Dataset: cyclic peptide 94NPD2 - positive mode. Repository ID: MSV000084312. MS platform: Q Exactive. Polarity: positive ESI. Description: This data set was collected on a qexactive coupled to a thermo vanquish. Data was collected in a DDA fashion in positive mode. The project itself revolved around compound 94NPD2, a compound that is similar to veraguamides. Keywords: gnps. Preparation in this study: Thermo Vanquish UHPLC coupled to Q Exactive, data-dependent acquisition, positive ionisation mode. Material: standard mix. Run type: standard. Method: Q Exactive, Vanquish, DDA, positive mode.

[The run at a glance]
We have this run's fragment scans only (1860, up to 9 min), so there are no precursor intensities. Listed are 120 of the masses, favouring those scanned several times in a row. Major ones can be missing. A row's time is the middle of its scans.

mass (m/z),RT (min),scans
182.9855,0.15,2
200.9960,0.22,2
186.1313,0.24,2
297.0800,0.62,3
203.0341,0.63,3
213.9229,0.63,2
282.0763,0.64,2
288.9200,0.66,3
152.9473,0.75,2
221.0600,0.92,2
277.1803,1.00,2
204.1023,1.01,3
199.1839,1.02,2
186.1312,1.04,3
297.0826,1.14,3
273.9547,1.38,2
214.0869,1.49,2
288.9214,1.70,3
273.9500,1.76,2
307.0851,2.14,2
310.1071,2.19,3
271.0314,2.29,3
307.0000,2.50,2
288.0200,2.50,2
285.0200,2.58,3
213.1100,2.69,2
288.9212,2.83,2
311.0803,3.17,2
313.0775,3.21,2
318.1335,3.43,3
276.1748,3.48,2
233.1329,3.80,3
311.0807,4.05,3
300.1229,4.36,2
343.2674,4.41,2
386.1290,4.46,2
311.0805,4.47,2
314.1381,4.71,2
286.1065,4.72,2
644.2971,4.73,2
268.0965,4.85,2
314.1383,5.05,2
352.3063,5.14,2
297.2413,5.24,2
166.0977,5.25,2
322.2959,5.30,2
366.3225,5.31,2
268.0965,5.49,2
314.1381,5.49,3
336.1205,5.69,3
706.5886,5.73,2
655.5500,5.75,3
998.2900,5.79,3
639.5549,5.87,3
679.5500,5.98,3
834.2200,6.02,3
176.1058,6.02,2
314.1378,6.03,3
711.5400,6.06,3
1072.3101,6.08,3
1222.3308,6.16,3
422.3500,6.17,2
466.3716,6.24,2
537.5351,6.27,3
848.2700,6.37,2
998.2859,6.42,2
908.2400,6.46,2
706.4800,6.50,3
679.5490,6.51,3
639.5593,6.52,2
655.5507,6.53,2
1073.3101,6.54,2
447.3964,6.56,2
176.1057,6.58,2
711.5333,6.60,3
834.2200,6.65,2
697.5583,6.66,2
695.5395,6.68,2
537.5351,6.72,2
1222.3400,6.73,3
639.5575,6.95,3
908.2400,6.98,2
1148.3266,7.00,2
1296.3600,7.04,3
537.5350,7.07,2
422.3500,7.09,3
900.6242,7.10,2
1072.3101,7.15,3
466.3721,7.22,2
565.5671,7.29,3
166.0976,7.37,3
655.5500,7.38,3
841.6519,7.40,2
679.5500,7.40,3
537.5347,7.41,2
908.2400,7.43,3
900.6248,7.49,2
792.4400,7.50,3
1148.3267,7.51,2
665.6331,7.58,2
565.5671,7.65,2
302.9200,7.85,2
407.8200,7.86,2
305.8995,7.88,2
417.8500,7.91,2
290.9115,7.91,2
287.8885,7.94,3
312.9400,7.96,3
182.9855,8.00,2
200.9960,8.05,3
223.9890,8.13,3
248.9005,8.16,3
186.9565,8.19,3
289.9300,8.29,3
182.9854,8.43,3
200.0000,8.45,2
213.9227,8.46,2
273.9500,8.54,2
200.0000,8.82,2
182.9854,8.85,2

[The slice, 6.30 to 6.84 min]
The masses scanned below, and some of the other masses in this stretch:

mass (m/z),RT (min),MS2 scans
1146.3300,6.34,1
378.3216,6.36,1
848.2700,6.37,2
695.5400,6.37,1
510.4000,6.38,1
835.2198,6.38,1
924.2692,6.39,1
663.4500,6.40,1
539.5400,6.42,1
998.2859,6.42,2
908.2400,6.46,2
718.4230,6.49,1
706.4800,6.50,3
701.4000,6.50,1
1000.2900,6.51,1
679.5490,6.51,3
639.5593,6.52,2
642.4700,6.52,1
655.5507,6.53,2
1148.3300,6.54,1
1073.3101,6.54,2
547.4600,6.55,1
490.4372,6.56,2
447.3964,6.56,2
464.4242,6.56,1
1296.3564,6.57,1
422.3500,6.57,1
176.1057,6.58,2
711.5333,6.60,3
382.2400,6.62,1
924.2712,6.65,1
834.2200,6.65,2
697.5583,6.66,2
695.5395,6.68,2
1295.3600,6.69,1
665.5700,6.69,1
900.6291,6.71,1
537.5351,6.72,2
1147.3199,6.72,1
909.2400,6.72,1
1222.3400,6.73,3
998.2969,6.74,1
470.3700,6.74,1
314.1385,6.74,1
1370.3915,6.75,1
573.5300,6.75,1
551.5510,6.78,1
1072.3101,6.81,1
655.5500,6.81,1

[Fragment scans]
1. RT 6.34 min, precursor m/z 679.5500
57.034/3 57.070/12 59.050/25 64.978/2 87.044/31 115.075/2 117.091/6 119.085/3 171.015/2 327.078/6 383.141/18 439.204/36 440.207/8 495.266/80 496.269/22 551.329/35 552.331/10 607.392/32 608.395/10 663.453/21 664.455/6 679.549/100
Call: Fragments with one fitting formula: 87.044 C4H7O2+, 59.050 C3H7O+, 57.070 C4H9+.

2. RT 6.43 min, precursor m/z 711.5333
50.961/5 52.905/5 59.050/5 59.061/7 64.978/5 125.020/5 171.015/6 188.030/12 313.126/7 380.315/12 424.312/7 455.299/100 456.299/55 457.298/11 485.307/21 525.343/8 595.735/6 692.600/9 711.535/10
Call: Fragments with one fitting formula: 59.061 C2H7N2+, 59.050 C3H7O+.

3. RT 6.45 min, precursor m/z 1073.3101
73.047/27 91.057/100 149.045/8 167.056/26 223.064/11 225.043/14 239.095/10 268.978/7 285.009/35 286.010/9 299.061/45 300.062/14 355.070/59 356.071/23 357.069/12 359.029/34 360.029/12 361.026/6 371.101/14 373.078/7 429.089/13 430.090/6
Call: Reads as siloxane background ion.

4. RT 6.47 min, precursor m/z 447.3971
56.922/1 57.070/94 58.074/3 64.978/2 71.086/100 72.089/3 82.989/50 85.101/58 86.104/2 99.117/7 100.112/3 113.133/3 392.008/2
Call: Likely formula C26H55O3P ([M+H]+, ion C26H56O3P+).
Fragment ions:
- 57.070: C4H9+
- 71.086: C5H11+
- 82.989: H4O3P+
- 85.101: C6H13+
- 99.117: C7H15+

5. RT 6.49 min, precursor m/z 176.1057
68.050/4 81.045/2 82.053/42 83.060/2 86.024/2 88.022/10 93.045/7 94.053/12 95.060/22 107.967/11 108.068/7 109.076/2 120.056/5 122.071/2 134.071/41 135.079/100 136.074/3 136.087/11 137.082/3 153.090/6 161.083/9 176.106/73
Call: Ion formula probably C9H15NNaO+. Another ion of the same compound would help confirm this.
Fragment ions:
- 68.050: C4H6N+
- 135.079: C7H12NaO+ loss of C2H3N
- 136.087: C9H12O+•
- 176.106: C9H15NNaO+ precursor

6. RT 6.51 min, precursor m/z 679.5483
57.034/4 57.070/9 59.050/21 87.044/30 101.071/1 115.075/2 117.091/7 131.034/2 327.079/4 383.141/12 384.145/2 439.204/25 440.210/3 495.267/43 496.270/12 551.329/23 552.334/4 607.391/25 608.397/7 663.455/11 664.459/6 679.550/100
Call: Fragments with one fitting formula: 87.044 C4H7O2+, 59.050 C3H7O+, 57.070 C4H9+, 57.034 C3H5O+.

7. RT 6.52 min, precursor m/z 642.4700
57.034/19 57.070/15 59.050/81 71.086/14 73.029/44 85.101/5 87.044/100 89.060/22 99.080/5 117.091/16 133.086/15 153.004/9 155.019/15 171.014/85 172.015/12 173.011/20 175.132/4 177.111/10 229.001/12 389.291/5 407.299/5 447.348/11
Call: Fragments with one fitting formula: 89.060 C4H9O2+, 87.044 C4H7O2+, 85.101 C6H13+, 73.029 C3H5O2+, 71.086 C5H11+, 59.050 C3H7O+, 57.070 C4H9+, 57.034 C3H5O+. Commonly read as 89.060 (polyethylene glycol unit), though other structures fit. Formula candidates: C32H69NO9P+ 0.09.

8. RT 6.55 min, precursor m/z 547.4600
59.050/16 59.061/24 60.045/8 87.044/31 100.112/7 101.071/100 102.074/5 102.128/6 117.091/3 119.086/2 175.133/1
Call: Fragments with one fitting formula: 102.128 C6H16N+, 101.071 C4H9N2O+, 100.112 C6H14N+, 87.044 C4H7O2+, 60.045 C2H6NO+, 59.061 C2H7N2+, 59.050 C3H7O+.

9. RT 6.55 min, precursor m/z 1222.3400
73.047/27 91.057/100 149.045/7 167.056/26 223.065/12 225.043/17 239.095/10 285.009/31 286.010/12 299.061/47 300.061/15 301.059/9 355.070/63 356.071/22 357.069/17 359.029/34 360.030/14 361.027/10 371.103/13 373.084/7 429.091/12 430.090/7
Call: Reads as siloxane background ion.

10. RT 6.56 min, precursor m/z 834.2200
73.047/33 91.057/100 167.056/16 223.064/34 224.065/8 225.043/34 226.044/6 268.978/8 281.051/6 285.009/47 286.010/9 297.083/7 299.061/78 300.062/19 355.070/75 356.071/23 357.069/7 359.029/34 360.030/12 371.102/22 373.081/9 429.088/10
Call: Reads as siloxane background ion.

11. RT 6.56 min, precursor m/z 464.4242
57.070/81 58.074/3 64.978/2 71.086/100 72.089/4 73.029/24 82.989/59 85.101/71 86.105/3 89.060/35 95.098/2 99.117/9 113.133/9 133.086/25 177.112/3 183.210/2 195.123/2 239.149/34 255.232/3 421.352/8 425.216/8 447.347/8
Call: Comes out with scan 4, and together they fit one molecule, C26H55O3P, as [M+H]+ there and [M+NH4]+ here. So this ion is probably C26H59NO3P+.
Fragment ions:
- 57.070: C4H9+
- 71.086: C5H11+
- 82.989: H4O3P+
- 85.101: C6H13+
- 99.117: C7H15+
- 113.133: C8H17+

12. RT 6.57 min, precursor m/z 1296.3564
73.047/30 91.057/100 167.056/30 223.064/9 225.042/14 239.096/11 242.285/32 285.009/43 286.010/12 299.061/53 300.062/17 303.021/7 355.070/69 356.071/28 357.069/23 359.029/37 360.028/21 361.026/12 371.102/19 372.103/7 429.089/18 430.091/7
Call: Reads as siloxane background ion.

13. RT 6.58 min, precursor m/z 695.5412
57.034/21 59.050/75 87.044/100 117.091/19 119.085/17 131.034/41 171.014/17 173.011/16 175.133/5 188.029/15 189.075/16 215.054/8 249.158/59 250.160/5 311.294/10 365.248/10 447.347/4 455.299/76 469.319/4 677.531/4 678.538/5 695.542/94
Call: Fragments with one fitting formula: 119.085 C9H11+, 87.044 C4H7O2+, 59.050 C3H7O+, 57.034 C3H5O+. Formula candidates: C36H75N2O10+ 0.10.

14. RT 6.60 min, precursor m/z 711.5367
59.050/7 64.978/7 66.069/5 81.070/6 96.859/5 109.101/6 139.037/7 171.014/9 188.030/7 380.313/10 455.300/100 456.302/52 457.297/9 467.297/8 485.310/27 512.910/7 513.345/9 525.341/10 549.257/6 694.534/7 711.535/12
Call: Fragments with one fitting formula: 109.101 C8H13+, 81.070 C6H9+, 59.050 C3H7O+.

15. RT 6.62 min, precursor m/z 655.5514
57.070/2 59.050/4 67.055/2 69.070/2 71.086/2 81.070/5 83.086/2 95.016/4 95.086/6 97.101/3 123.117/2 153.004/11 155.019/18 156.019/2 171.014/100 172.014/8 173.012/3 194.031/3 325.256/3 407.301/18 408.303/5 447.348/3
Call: Fragments with one fitting formula: 95.086 C7H11+, 81.070 C6H9+.

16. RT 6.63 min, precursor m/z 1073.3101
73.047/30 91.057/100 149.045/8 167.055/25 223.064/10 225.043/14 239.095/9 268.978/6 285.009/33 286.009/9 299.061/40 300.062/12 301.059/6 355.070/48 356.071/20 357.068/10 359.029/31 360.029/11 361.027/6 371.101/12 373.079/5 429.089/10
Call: Reads as siloxane background ion.

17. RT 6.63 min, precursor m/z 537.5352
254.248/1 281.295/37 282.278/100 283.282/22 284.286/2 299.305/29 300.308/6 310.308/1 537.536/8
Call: Tentatively N-[2-(hexadecanoylamino)ethyl]hexadecanamide, CCCCCCCCCCCCCCCC(=O)NCCNC(=O)CCCCCCCCCCCCCCC or a related isomer (C34H68N2O2, [M+H]+).
Fragment ions:
- 281.295: C18H37N2+
- 282.278: C18H36NO+
- 299.305: C18H39N2O+
- 537.536: C34H69N2O2+ precursor

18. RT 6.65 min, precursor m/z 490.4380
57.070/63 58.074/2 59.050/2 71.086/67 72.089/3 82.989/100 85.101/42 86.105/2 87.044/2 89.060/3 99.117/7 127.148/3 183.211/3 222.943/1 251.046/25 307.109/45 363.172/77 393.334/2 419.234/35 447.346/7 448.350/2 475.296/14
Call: Fragments with one fitting formula: 99.117 C7H15+, 85.101 C6H13+, 71.086 C5H11+, 57.070 C4H9+.

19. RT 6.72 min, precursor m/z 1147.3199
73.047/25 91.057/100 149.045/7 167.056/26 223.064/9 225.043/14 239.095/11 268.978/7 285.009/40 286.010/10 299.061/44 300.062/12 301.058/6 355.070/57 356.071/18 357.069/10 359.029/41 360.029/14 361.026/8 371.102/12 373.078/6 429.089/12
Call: Reads as siloxane background ion.

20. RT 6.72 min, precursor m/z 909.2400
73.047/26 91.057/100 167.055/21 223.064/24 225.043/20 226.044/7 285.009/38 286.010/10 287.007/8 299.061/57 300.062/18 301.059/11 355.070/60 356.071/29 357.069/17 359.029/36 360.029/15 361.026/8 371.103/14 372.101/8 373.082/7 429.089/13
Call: Reads as siloxane background ion.

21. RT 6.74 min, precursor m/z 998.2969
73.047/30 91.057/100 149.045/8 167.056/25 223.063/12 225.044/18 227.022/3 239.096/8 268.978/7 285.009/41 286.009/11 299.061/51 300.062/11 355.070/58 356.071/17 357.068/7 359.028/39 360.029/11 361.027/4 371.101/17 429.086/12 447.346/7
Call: Reads as siloxane background ion.

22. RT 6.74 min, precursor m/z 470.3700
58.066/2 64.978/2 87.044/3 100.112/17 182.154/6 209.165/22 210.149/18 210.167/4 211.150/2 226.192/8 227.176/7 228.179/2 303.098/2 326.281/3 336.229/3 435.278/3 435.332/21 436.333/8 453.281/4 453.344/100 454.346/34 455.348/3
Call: Tentatively O=C1CCCCC(=O)NCCCCCCNC(=O)CCCCC(=O)NCCCCCCN1 or a related isomer (C24H44N4O4, [M+NH4]+).
Fragment ions:
- 100.112: C6H14N+
- 182.154: C11H20NO+
- 209.165: C12H21N2O+
- 210.149: C12H20NO2+
- 226.192: C12H24N3O+
- 227.176: C12H23N2O2+
- 435.332: C24H43N4O3+ loss of H2O + NH3
- 453.344: C24H45N4O4+ loss of NH3
Candidates for C24H44N4O4 [M+NH4]+, with the chance of each:
- 47% O=C1CCCCC(=O)NCCCCCCNC(=O)CCCCC(=O)NCCCCCCN1
- 53% not listed

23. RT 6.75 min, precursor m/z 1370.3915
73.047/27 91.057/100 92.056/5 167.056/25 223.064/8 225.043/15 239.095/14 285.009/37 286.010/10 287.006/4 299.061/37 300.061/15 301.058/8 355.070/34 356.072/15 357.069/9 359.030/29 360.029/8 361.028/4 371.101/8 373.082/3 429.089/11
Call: Reads as siloxane background ion.

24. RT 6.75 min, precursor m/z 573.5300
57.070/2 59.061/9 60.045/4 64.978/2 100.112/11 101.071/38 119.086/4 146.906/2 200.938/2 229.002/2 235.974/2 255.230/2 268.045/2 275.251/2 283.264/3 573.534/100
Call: Likely formula C35H70N2O2 ([M+Na]+, ion C35H70N2NaO2+). Another ion of the same compound would help confirm this.
Fragment ions:
- 57.070: C4H9+
- 59.061: C2H7N2+
- 60.045: C2H6NO+
- 100.112: C6H14N+
- 101.071: C4H9N2O+
- 119.086: C9H11+
- 283.264: C18H35O2+
- 573.534: C35H70N2NaO2+ precursor

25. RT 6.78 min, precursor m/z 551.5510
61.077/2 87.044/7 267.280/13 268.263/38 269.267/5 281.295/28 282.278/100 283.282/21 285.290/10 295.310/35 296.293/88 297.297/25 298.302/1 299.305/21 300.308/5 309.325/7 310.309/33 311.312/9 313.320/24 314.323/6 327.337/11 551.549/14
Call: Elutes with scan 24, and together they fit one molecule, C35H70N2O2, as [M+Na]+ there and [M+H]+ here. Tentatively N-[2-(hexadecanoylamino)ethyl]heptadecanamide, CCCCCCCCCCCCCCCCC(=O)NCCNC(=O)CCCCCCCCCCCCCCC or a related isomer (C35H70N2O2, [M+H]+).
Fragment ions:
- 87.044: C4H7O2+
- 267.280: C17H35N2+
- 268.263: C17H34NO+
- 281.295: C18H37N2+
- 282.278: C18H36NO+
- 285.290: C17H37N2O+
- 295.310: C19H39N2+
- 296.293: C19H38NO+
- 299.305: C18H39N2O+
- 309.325: C20H41N2+
- 310.309: C20H40NO+
- 313.320: C19H41N2O+
- 327.337: C20H43N2O+
- 551.549: C35H71N2O2+ precursor

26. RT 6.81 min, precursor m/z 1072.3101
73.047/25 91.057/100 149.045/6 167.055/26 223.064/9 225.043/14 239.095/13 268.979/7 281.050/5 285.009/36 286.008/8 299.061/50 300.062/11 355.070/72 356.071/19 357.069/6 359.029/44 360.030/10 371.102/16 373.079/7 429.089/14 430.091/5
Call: Reads as siloxane background ion.

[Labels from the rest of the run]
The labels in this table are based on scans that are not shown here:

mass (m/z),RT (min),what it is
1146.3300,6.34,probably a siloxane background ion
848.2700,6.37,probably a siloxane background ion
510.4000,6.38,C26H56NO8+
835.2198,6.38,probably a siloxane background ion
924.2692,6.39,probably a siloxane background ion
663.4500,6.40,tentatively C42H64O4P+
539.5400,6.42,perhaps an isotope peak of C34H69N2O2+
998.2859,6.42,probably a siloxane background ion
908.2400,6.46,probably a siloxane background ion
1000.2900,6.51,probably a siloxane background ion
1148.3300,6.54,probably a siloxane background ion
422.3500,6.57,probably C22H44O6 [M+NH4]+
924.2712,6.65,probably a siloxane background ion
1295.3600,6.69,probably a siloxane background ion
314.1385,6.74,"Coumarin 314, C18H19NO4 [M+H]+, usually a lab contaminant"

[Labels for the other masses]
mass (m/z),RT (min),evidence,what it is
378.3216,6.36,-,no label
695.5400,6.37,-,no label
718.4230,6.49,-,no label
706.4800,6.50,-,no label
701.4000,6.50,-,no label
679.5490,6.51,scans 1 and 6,no label
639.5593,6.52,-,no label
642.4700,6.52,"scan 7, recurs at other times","no label (perhaps background, or a peak's tail)"
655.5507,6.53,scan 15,no label
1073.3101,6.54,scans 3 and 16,probably a siloxane background ion
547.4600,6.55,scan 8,no label
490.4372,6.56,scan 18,no label
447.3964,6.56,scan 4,probably C26H55O3P [M+H]+
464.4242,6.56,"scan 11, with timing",probably [M+NH4]+ of the molecule that gives 447.3964 (C26H55O3P)
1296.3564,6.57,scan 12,probably a siloxane background ion
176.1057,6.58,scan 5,tentatively C9H15NNaO+
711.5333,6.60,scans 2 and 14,no label
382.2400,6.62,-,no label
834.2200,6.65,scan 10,probably a siloxane background ion
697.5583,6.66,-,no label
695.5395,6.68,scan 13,no label
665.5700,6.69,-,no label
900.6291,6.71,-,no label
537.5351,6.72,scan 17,"tentatively N-[2-(hexadecanoylamino)ethyl]hexadecanamide or an isomer, C34H68N2O2 [M+H]+, usually a lab contaminant"
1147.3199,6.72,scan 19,probably a siloxane background ion
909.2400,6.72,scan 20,probably a siloxane background ion
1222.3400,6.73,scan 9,probably a siloxane background ion
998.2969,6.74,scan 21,probably a siloxane background ion
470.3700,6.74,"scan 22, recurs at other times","tentatively O=C1CCCCC(=O)NCCCCCCNC(=O)CCCCC(=O)NCCCCCCN1 or an isomer, C24H44N4O4 [M+NH4]+, usually a lab contaminant (perhaps background, or a peak's tail)"
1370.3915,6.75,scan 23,probably a siloxane background ion
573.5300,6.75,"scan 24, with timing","probably [M+Na]+ of the molecule that gives 551.5510 (C35H70N2O2), usually a lab contaminant"
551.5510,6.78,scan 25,"tentatively N-[2-(hexadecanoylamino)ethyl]heptadecanamide or an isomer, C35H70N2O2 [M+H]+, usually a lab contaminant"
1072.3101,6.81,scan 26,probably a siloxane background ion
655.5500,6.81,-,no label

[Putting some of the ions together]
- At 6.56 min, 2 masses probably come from one molecule, C26H55O3P: 447.3964 [M+H]+ and 464.4242 [M+NH4]+.
- At 6.78 min, 2 masses probably come from one molecule, tentatively N-[2-(hexadecanoylamino)ethyl]heptadecanamide or an isomer (C35H70N2O2), usually a lab contaminant: 551.5510 [M+H]+ and 573.5300 [M+Na]+.